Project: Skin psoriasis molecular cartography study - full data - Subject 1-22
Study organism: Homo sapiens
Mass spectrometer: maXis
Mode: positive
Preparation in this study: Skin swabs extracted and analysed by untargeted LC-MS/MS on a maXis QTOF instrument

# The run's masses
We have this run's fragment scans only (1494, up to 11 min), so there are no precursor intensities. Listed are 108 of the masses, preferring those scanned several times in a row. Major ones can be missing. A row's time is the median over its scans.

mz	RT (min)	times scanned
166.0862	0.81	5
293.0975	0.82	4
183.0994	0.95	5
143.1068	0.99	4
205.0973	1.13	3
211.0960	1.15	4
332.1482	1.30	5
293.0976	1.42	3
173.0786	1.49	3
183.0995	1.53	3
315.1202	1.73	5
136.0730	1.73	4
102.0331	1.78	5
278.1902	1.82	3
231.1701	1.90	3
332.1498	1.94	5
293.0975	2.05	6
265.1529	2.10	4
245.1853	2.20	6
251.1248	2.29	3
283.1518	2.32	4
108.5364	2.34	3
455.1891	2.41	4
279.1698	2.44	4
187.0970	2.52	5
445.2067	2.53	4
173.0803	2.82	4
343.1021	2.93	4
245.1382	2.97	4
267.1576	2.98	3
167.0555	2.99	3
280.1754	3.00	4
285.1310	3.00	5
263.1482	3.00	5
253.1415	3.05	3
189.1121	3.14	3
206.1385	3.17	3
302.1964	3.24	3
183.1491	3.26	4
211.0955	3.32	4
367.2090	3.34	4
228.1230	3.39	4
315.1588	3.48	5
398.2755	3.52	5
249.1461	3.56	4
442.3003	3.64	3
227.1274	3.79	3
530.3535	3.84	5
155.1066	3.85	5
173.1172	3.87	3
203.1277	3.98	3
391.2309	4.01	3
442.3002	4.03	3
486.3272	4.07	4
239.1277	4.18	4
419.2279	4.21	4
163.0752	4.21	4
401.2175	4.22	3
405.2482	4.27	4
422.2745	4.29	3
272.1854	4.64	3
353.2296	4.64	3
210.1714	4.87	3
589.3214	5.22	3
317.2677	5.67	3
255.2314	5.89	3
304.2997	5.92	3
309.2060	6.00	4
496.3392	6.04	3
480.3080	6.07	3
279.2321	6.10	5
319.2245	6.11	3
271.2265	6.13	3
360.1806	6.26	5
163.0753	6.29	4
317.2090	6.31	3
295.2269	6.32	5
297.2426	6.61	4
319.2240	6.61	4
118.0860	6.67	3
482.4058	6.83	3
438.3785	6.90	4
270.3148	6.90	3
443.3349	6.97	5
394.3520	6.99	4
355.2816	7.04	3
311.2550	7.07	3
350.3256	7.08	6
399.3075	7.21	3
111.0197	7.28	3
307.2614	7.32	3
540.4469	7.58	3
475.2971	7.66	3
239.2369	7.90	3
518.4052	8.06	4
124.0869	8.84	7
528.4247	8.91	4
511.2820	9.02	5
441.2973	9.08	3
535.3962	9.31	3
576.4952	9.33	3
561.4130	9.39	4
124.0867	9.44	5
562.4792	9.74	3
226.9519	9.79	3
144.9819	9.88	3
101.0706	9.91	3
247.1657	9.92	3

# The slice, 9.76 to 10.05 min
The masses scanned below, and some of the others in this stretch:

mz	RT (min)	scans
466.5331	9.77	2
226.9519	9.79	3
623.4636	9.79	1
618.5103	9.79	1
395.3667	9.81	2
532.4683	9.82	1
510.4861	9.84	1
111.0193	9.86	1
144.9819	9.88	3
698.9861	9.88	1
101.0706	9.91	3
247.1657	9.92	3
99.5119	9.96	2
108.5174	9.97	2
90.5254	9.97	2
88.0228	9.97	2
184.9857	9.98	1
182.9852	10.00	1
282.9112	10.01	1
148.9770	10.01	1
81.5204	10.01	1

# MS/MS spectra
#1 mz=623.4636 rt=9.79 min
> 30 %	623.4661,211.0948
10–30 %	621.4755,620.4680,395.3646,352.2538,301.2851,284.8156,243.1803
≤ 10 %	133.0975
Best ion formula, uncertain: C38H64NaO5+. This ion alone may not settle the call.

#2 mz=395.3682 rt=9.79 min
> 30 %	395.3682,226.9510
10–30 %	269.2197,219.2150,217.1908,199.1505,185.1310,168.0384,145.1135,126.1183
Unassigned.

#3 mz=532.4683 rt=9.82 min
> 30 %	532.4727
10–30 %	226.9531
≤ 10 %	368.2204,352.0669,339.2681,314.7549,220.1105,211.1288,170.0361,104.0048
The ion is C32H63NNaO3+. This ion alone may not settle the call.

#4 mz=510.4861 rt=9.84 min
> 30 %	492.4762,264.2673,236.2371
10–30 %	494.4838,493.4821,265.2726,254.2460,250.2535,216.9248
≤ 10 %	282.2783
Lipid: Cer 32:1;O2 (C32H63NO3, [M+H]+).
Peak formulas, by exact mass:
  m/z 236.2371 C16H30N+
  m/z 250.2535 C17H32N+
  m/z 254.2460 C16H32NO+
  m/z 264.2673 C18H34N+
  m/z 282.2783 C18H36NO+
  m/z 492.4762 C32H62NO2+ (H2O lost)

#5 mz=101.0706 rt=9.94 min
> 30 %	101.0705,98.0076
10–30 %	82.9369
Best ion formula, uncertain: C4H9N2O+.

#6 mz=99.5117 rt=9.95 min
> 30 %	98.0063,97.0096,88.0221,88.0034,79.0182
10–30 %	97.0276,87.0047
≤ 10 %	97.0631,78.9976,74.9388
No annotation.

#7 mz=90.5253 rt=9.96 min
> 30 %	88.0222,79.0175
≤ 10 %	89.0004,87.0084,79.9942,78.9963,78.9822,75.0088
Not annotated.

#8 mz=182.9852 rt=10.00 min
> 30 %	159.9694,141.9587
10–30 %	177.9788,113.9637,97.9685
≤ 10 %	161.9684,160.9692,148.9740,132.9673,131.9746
Reads as inorganic or metal-containing ion.

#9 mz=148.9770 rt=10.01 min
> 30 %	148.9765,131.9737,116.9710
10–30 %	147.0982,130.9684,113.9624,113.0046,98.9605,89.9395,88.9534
Reads as inorganic or metal-containing ion. This scan alone may not settle the call.

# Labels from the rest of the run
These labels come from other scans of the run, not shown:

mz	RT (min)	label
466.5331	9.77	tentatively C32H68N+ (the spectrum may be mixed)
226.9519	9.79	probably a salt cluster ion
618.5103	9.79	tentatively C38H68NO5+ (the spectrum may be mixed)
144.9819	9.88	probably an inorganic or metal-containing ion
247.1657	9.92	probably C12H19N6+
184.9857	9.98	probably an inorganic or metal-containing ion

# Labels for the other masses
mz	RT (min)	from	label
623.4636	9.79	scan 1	tentatively C38H64NaO5+
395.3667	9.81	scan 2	unlabelled
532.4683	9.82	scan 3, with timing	probably [M+Na]+ of the molecule that gives 510.4861 (Cer 32:1;O2)
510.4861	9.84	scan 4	Cer 32:1;O2, C32H63NO3 [M+H]+
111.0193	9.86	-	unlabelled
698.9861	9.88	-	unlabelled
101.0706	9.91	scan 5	tentatively C4H9N2O+
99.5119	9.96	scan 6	unlabelled
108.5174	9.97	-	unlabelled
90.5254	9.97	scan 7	unlabelled
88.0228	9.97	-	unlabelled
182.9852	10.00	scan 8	probably an inorganic or metal-containing ion
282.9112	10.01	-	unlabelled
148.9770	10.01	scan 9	probably an inorganic or metal-containing ion
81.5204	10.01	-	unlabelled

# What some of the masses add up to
- At 9.84 min, 2 masses probably come from one molecule, Cer 32:1;O2 (C32H63NO3): 510.4861 [M+H]+ and 532.4683 [M+Na]+.